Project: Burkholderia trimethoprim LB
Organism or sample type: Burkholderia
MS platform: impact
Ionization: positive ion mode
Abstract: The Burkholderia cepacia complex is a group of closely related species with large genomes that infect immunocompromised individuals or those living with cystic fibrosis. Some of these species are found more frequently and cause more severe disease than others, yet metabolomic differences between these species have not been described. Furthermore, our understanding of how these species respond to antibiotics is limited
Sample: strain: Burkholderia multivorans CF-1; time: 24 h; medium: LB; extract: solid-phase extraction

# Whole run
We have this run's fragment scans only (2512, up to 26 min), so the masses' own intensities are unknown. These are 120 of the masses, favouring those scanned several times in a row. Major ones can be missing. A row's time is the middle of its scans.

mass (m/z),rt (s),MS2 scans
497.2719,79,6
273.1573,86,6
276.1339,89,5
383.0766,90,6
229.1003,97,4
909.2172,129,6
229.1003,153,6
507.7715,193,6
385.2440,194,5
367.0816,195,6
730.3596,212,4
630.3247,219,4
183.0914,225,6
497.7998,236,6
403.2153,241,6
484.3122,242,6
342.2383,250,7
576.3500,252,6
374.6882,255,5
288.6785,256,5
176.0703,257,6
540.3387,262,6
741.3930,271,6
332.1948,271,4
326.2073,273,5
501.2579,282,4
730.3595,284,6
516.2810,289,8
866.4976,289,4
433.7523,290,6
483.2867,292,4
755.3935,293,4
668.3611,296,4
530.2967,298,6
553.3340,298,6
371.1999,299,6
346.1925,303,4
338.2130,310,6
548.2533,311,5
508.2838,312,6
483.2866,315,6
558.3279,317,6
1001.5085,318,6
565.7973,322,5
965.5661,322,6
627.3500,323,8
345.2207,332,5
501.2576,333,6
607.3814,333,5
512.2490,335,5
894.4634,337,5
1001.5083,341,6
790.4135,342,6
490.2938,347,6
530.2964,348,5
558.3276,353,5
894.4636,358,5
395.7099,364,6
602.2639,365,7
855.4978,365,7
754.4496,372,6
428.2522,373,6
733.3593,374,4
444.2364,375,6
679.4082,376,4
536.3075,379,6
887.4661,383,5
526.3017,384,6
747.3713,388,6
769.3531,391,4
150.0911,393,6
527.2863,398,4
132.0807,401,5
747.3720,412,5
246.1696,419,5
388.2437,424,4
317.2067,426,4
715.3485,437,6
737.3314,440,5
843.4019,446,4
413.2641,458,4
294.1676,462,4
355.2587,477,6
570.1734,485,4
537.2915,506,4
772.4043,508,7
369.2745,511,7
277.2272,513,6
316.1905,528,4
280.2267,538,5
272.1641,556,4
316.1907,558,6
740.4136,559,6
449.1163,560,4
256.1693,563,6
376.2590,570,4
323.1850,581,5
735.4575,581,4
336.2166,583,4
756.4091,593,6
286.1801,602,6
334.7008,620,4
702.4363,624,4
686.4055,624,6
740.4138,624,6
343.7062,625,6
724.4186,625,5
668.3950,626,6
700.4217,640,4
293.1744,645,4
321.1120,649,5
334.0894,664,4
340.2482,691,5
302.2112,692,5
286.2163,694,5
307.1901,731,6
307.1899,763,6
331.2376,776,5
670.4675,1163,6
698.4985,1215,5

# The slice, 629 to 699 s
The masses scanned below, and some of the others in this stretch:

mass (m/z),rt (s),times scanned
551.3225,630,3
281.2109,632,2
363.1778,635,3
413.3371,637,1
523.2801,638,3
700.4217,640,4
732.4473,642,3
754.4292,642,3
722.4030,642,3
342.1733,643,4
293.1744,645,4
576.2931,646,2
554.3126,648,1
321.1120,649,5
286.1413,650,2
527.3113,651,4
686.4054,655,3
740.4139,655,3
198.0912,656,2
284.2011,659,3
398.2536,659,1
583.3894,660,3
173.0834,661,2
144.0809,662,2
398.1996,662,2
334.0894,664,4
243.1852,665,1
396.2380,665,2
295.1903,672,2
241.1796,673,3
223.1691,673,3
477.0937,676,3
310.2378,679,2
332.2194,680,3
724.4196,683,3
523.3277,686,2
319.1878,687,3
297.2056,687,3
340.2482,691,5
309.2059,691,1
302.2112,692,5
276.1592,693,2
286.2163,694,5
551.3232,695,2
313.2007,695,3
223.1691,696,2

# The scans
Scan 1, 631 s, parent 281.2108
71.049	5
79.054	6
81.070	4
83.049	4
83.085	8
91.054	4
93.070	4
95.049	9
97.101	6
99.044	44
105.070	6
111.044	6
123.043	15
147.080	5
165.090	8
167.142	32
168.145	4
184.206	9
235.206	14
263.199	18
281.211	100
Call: The ion is C17H29O3+.
Peak assignments:
- 71.049 C4H7O+
- 79.054 C6H7+
- 81.070 C6H9+
- 83.049 C5H7O+
- 83.085 C6H11+
- 91.054 C7H7+
- 93.070 C7H9+
- 95.049 C6H7O+
- 97.101 C7H13+
- 99.044 C5H7O2+
- 105.070 C8H9+
- 111.044 C6H7O2+
- 123.043 C7H7O2+
- 147.080 C10H11O+
- 165.090 C10H13O2+
- 167.142 C11H19O+
- 235.206 C16H27O+ (loss of CH2O2)
- 263.199 C17H27O2+ (loss of H2O)
- 281.211 C17H29O3+ precursor

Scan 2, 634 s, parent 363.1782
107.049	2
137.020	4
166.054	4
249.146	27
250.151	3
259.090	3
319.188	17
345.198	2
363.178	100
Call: C18H28NaO6+; most likely C18H28O6 as [M+Na]+. No structure assigned.
Peak assignments:
- 107.049 C7H7O+
- 137.020 C5H6NaO3+
- 249.146 C13H22NaO3+
- 319.188 C17H28NaO4+ (loss of CO2)
- 363.178 C18H28NaO6+ precursor

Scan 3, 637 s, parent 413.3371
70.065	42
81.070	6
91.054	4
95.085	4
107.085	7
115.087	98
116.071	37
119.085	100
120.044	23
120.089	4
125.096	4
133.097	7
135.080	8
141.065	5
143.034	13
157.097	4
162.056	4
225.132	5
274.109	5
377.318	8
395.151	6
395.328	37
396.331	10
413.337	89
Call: C23H45N2O4+; most likely C23H44N2O4 as [M+H]+. No structure assigned. Likely class: Carboxylic acids and derivatives.
Peak assignments:
- 70.065 C4H8N+
- 81.070 C6H9+
- 91.054 C7H7+
- 95.085 C7H11+
- 107.085 C8H11+
- 115.087 C5H11N2O+
- 116.071 C5H10NO2+
- 119.085 C9H11+
- 120.044 C7H6NO+
- 133.097 C5H13N2O2+
- 135.080 C9H11O+
- 143.034 C6H7O4+
- 157.097 C7H13N2O2+
- 395.328 C23H43N2O3+ (loss of H2O)
- 413.337 C23H45N2O4+ precursor

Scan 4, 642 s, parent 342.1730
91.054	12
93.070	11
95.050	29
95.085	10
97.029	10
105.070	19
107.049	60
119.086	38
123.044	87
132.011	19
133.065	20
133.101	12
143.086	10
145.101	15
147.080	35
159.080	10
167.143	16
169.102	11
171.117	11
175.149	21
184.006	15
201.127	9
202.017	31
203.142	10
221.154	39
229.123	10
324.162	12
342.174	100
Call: Best ion formula, uncertain: C17H28NO4S+.
Peak assignments:
- 91.054 C7H7+
- 93.070 C7H9+
- 95.050 C6H7O+
- 95.085 C7H11+
- 97.029 C5H5O2+
- 105.070 C8H9+
- 107.049 C7H7O+
- 119.086 C9H11+
- 123.044 C7H7O2+
- 132.011 C4H6NO2S+
- 133.065 C9H9O+
- 133.101 C10H13+
- 143.086 C11H11+
- 145.101 C11H13+
- 147.080 C10H11O+
- 159.080 C11H11O+
- 167.143 C11H19O+
- 169.102 C13H13+
- 171.117 C13H15+
- 175.149 C13H19+
- 184.006 C7H6NO3S+
- 201.127 C14H17O+
- 202.017 C7H8NO4S+
- 203.142 C14H19O+
- 221.154 C14H21O2+
- 324.162 C17H26NO3S+ (loss of H2O)
- 342.174 C17H28NO4S+ precursor

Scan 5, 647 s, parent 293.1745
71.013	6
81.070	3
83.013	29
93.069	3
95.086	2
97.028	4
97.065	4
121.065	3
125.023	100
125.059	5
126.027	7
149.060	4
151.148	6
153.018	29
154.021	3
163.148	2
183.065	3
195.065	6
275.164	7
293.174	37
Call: The ion is C17H25O4+.
Peak assignments:
- 71.013 C3H3O2+
- 83.013 C4H3O2+
- 125.023 C6H5O3+
- 125.059 C7H9O2+
- 151.148 C11H19+
- 153.018 C7H5O4+
- 195.065 C10H11O4+ (loss of C7H14)
- 275.164 C17H23O3+ (loss of H2O)
- 293.174 C17H25O4+ precursor

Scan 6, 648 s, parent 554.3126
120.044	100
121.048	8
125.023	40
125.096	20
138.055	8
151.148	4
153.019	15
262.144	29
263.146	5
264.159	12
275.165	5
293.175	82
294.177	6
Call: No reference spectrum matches. Formula: undetermined. Low-mass fragments fit 138.055 C7H8NO2+, 125.096 C8H13O+, 125.023 C6H5O3+.

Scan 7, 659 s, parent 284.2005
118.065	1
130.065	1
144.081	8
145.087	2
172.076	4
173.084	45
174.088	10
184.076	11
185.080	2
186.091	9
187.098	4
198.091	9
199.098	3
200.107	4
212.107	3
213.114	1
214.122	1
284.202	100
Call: The ion is C19H26NO+. Likely class: Quinolines and derivatives.
Peak assignments:
- 144.081 C10H10N+
- 172.076 C11H10NO+
- 173.084 C11H11NO+•
- 184.076 C12H10NO+
- 186.091 C12H12NO+ (loss of C7H14)
- 198.091 C13H12NO+ (loss of C6H14)
- 200.107 C13H14NO+ (loss of C6H12)
- 212.107 C14H14NO+ (loss of C5H12)
- 284.202 C19H26NO+ precursor

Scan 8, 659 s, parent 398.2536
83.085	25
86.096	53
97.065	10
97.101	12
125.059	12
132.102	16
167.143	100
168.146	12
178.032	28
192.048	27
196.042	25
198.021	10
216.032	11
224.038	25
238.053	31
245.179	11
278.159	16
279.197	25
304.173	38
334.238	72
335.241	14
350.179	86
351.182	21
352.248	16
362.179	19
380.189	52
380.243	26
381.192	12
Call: C21H36NO6+; most likely C21H35NO6 as [M+H]+. No structure assigned.

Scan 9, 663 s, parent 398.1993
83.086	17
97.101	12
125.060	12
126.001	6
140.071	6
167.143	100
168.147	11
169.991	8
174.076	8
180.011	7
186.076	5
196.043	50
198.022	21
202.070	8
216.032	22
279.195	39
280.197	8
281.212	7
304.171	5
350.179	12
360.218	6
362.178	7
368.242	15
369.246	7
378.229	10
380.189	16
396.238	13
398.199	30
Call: Level 4: C20H32NO5S+.
Peak assignments:
- 83.086 C6H11+
- 97.101 C7H13+
- 125.060 C7H9O2+
- 126.001 C5H4NOS+
- 140.071 C7H10NO2+
- 167.143 C11H19O+
- 169.991 C6H4NO3S+
- 174.076 C7H12NO4+
- 180.011 C8H6NO2S+
- 186.076 C8H12NO4+
- 196.043 C9H10NO2S+
- 198.022 C8H8NO3S+
- 202.070 C8H12NO5+
- 216.032 C8H10NO4S+
- 279.195 C17H27O3+
- 281.212 C17H29O3+
- 350.179 C19H28NO3S+ (loss of CH4O2)
- 362.178 C20H28NO3S+ (loss of 2 H2O)
- 380.189 C20H30NO4S+ (loss of H2O)
- 398.199 C20H32NO5S+ precursor

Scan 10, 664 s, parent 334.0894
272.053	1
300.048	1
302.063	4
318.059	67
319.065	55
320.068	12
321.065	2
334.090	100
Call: C20H16NO2S+; most likely C20H15NO2S as [M+H]+. No structure assigned.
Peak assignments:
- 302.063 C19H12NOS+ (loss of CH4O)
- 318.059 C19H12NO2S+ (loss of CH4)
- 319.065 C19H13NO2S+•
- 334.090 C20H16NO2S+ precursor

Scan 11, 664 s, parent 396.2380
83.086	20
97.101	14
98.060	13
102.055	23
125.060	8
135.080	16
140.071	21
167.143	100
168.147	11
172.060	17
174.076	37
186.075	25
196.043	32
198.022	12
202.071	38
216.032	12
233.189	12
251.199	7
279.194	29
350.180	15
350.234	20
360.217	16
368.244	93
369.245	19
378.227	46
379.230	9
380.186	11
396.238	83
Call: The ion is C21H34NO6+.
Peak assignments:
- 83.086 C6H11+
- 97.101 C7H13+
- 98.060 C5H8NO+
- 102.055 C4H8NO2+
- 125.060 C7H9O2+
- 135.080 C9H11O+
- 140.071 C7H10NO2+
- 167.143 C11H19O+
- 172.060 C7H10NO4+
- 174.076 C7H12NO4+
- 186.075 C8H12NO4+
- 202.071 C8H12NO5+
- 360.217 C21H30NO4+ (loss of 2 H2O)
- 368.244 C20H34NO5+ (loss of CO)
- 378.227 C21H32NO5+ (loss of H2O)
- 396.238 C21H34NO6+ precursor

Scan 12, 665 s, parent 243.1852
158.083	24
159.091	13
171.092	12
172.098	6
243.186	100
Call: C16H23N2+; most likely C16H22N2 as [M+H]+. No structure assigned. Likely class: Quinolines and derivatives.
Peak assignments:
- 158.083 C10H10N2+•
- 159.091 C10H11N2+ (loss of C6H12)
- 171.092 C11H11N2+ (loss of C5H12)
- 243.186 C16H23N2+ precursor
Possible structures for C16H22N2 [M+H]+ (probability):
- 2-heptylquinolin-4-amine, CCCCCCCc1cc(N)c2ccccc2n1: 42%
- 2-heptyl-4-methylquinazoline, CCCCCCCc1nc(C)c2ccccc2n1: 7%
- 2-butyl-3-propylquinolin-4-amine, CCCCc1nc2ccccc2c(N)c1CCC: 5%
- 2-heptyl-4-methylidene-1H-1,6-naphthyridine, C=C1C=C(CCCCCCC)Nc2ccncc21: 4%
- not listed: 42%

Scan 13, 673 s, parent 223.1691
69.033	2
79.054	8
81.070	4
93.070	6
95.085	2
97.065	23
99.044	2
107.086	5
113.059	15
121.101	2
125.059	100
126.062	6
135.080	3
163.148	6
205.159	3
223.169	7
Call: The ion is C14H23O2+.
Peak assignments:
- 79.054 C6H7+
- 93.070 C7H9+
- 97.065 C6H9O+
- 107.086 C8H11+
- 113.059 C6H9O2+
- 125.059 C7H9O2+ (loss of C7H14)
- 163.148 C12H19+ (loss of C2H4O2)
- 223.169 C14H23O2+ precursor

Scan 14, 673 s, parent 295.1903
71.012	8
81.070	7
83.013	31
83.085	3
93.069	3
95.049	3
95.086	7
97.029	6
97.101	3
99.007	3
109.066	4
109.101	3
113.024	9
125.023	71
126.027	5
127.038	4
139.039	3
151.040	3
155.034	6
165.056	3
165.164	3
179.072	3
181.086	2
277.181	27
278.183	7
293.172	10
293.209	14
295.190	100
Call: C17H27O4+; most likely C17H26O4 as [M+H]+. No structure assigned.
Peak assignments:
- 71.012 C3H3O2+
- 81.070 C6H9+
- 83.013 C4H3O2+
- 83.085 C6H11+
- 95.086 C7H11+
- 97.029 C5H5O2+
- 97.101 C7H13+
- 109.066 C7H9O+
- 113.024 C5H5O3+
- 125.023 C6H5O3+
- 127.038 C6H7O3+
- 139.039 C7H7O3+
- 151.040 C8H7O3+
- 155.034 C7H7O4+
- 165.164 C12H21+
- 295.190 C17H27O4+ precursor

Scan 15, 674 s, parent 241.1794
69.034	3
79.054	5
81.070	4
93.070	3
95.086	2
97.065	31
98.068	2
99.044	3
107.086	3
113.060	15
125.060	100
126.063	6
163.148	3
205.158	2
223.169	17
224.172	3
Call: The ion is C14H25O3+.
Peak assignments:
- 79.054 C6H7+
- 97.065 C6H9O+
- 113.060 C6H9O2+
- 125.060 C7H9O2+
- 223.169 C14H23O2+ (loss of H2O)

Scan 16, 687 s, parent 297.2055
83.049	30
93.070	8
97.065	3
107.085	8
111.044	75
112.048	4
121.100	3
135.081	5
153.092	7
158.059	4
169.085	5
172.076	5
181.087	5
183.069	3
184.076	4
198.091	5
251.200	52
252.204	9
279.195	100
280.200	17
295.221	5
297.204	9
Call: C17H29O4+; most likely C17H28O4 as [M+H]+. No structure assigned.
Peak assignments:
- 83.049 C5H7O+
- 93.070 C7H9+
- 107.085 C8H11+
- 111.044 C6H7O2+
- 135.081 C9H11O+
- 153.092 C9H13O2+
- 181.087 C10H13O3+
- 251.200 C16H27O2+ (loss of CH2O2)
- 279.195 C17H27O3+ (loss of H2O)
- 297.204 C17H29O4+ precursor

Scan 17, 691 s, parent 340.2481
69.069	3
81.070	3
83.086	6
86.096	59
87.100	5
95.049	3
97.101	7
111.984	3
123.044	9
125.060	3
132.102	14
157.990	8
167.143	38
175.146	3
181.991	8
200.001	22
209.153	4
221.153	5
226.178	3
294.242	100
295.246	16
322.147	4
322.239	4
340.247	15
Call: C19H34NO4+; most likely C19H33NO4 as [M+H]+. No structure assigned. Likely class: Carboxylic acids and derivatives.
Peak assignments:
- 83.086 C6H11+
- 86.096 C5H12N+
- 97.101 C7H13+
- 123.044 C7H7O2+
- 132.102 C6H14NO2+
- 167.143 C11H19O+
- 209.153 C13H21O2+
- 221.153 C14H21O2+
- 294.242 C18H32NO2+ (loss of CH2O2)
- 322.239 C19H32NO3+ (loss of H2O)
- 340.247 C19H34NO4+ precursor

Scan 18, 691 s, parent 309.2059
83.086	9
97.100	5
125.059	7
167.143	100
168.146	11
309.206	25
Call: Best ion formula, uncertain: C18H29O4+.
Peak assignments:
- 83.086 C6H11+
- 125.059 C7H9O2+
- 167.143 C11H19O+
- 309.206 C18H29O4+ precursor
Possible structures for C18H28O4 [M+H]+ (probability):
- methyl 11-(3-hydroxyphenoxy)undecanoate, COC(=O)CCCCCCCCCCOc1cccc(O)c1: 22%
- 11-(2-methoxyphenoxy)undecanoic acid, COc1ccccc1OCCCCCCCCCCC(=O)O: 5%
- 11-(3-methoxyphenoxy)undecanoic acid, COc1cccc(OCCCCCCCCCCC(=O)O)c1: 4%
- not listed: 69%

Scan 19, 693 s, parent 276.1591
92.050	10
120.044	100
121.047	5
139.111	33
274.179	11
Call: Best ion formula, uncertain: C16H22NO3+.
Peak assignments:
- 92.050 C6H6N+
- 120.044 C7H6NO+
- 139.111 C9H15O+

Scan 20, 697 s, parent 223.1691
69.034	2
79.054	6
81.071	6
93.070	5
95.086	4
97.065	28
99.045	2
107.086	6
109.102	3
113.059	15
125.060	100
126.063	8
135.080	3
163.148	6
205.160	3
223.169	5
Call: The ion is C14H23O2+.
Peak assignments:
- 79.054 C6H7+
- 81.071 C6H9+
- 93.070 C7H9+
- 95.086 C7H11+
- 97.065 C6H9O+
- 107.086 C8H11+
- 113.059 C6H9O2+
- 125.060 C7H9O2+ (loss of C7H14)
- 163.148 C12H19+ (loss of C2H4O2)
- 223.169 C14H23O2+ precursor

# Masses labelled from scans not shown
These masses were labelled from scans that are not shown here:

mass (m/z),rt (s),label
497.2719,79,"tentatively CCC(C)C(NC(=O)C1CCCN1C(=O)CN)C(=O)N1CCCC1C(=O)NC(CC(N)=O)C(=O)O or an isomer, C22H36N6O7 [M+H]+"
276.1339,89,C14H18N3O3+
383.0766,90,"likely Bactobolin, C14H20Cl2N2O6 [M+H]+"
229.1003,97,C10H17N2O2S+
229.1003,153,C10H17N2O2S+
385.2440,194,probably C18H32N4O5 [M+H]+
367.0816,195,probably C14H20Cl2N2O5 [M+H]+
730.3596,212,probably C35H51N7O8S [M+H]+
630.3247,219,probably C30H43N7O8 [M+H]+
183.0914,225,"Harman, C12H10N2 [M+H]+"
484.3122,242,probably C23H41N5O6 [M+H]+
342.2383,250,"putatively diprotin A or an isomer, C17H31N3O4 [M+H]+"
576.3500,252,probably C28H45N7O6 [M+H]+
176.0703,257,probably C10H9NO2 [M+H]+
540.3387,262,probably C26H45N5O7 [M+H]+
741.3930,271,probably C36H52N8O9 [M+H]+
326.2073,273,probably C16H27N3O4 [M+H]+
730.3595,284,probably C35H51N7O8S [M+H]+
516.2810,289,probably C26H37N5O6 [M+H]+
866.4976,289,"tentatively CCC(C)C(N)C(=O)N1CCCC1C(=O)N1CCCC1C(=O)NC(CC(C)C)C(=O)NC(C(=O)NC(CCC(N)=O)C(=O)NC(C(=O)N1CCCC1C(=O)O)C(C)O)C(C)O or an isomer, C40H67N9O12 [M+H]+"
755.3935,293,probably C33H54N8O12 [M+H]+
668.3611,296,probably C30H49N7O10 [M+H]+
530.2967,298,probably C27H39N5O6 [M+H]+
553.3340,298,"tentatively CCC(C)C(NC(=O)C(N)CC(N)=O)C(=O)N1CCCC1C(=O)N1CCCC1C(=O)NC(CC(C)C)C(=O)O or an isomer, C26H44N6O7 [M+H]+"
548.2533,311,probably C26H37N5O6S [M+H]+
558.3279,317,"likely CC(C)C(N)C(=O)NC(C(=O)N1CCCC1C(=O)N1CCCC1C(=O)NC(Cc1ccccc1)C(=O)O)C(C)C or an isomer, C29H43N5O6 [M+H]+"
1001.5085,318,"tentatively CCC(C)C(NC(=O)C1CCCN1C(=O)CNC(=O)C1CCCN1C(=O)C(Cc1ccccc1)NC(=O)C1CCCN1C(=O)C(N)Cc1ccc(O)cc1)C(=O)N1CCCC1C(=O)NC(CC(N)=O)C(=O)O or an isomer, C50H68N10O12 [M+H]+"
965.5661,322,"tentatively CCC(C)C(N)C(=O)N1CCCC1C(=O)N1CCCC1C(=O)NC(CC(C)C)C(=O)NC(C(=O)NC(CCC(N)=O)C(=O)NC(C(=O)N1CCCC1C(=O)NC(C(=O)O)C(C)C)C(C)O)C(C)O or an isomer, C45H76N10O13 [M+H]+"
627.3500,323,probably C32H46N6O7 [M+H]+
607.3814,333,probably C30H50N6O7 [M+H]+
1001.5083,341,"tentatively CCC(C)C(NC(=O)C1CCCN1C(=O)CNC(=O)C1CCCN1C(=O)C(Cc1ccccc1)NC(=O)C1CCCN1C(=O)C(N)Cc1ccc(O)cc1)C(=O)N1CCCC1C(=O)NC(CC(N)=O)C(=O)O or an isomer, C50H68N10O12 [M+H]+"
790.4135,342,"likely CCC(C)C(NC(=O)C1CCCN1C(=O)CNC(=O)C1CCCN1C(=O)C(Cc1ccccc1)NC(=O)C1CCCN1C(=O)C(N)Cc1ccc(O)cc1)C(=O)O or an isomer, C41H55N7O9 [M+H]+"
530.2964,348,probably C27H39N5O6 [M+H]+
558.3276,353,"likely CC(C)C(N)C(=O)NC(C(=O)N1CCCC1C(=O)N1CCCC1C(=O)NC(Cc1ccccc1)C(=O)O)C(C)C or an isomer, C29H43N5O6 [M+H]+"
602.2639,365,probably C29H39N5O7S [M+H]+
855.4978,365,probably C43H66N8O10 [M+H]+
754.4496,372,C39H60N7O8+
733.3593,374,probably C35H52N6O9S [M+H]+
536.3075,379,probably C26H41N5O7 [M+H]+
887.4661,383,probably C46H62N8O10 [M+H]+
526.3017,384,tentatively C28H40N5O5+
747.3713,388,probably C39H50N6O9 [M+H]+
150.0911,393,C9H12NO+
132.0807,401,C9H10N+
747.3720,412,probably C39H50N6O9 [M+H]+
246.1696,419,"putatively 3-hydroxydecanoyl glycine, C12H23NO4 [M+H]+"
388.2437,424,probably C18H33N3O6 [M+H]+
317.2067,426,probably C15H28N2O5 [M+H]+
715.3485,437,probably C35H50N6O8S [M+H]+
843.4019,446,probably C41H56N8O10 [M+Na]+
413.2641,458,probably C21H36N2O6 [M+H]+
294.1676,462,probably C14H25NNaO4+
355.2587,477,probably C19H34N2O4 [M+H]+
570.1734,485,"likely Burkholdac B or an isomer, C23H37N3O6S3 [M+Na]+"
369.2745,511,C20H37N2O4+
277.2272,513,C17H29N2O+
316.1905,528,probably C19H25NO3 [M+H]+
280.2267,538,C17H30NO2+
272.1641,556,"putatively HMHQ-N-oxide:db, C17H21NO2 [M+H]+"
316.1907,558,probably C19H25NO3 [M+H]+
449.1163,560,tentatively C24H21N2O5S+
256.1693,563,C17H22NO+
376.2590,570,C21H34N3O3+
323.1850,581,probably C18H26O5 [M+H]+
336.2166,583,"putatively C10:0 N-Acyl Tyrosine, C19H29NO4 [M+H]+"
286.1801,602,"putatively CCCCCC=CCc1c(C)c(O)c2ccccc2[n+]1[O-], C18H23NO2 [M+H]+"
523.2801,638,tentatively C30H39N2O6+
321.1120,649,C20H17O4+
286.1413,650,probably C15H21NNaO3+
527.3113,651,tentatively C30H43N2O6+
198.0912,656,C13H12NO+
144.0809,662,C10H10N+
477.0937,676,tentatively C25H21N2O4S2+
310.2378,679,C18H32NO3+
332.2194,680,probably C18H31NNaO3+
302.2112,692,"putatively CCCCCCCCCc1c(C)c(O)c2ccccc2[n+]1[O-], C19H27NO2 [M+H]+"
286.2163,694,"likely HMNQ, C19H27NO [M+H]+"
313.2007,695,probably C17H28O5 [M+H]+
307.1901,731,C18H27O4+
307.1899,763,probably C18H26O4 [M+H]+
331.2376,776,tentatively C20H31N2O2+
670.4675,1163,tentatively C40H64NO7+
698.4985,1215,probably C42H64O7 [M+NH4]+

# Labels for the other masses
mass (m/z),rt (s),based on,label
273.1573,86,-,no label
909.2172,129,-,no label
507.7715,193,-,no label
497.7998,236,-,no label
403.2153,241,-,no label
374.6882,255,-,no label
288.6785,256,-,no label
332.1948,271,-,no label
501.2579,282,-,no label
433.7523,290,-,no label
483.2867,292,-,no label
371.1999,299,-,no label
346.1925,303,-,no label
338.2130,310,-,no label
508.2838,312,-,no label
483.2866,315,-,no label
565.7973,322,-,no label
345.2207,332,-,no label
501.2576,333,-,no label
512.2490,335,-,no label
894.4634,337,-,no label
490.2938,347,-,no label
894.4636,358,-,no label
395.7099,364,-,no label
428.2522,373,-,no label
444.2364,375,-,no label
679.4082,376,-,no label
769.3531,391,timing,probably [M+Na]+ of the molecule that gives 747.3713 (C39H50N6O9)
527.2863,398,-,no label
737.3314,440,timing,probably [M+Na]+ of the molecule that gives 715.3485 (C35H50N6O8S)
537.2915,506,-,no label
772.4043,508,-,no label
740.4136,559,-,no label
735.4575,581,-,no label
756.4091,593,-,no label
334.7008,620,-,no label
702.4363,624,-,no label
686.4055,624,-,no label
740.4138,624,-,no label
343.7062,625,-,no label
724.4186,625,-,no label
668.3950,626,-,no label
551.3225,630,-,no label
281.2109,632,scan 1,C17H29O3+
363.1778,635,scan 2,probably C18H28O6 [M+Na]+
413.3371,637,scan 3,probably C23H44N2O4 [M+H]+
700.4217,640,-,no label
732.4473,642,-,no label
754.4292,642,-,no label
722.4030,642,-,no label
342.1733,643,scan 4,tentatively C17H28NO4S+
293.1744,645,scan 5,C17H25O4+
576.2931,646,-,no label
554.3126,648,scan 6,no label
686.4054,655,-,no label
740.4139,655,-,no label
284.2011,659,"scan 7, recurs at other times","C19H26NO+ (perhaps background, or a peak's tail)"
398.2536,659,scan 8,probably C21H35NO6 [M+H]+
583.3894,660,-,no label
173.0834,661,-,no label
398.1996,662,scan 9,C20H32NO5S+
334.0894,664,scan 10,probably C20H15NO2S [M+H]+
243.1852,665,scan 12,probably C16H22N2 [M+H]+
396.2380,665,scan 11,C21H34NO6+
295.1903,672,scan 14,probably C17H26O4 [M+H]+
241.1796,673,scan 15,C14H25O3+
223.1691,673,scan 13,C14H23O2+
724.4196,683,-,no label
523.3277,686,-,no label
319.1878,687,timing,probably [M+Na]+ of the molecule that gives 297.2056 (C17H28O4)
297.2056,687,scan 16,probably C17H28O4 [M+H]+
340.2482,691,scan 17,probably C19H33NO4 [M+H]+
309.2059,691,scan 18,tentatively C18H29O4+
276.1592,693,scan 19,tentatively C16H22NO3+
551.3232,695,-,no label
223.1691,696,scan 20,C14H23O2+

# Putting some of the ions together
- At 388 s, 2 masses probably come from one molecule, C39H50N6O9: 747.3713 [M+H]+ and 769.3531 [M+Na]+.
- At 437 s, 2 masses probably come from one molecule, C35H50N6O8S: 715.3485 [M+H]+ and 737.3314 [M+Na]+.
- At 687 s, 2 masses probably come from one molecule, C17H28O4: 297.2056 [M+H]+ and 319.1878 [M+Na]+.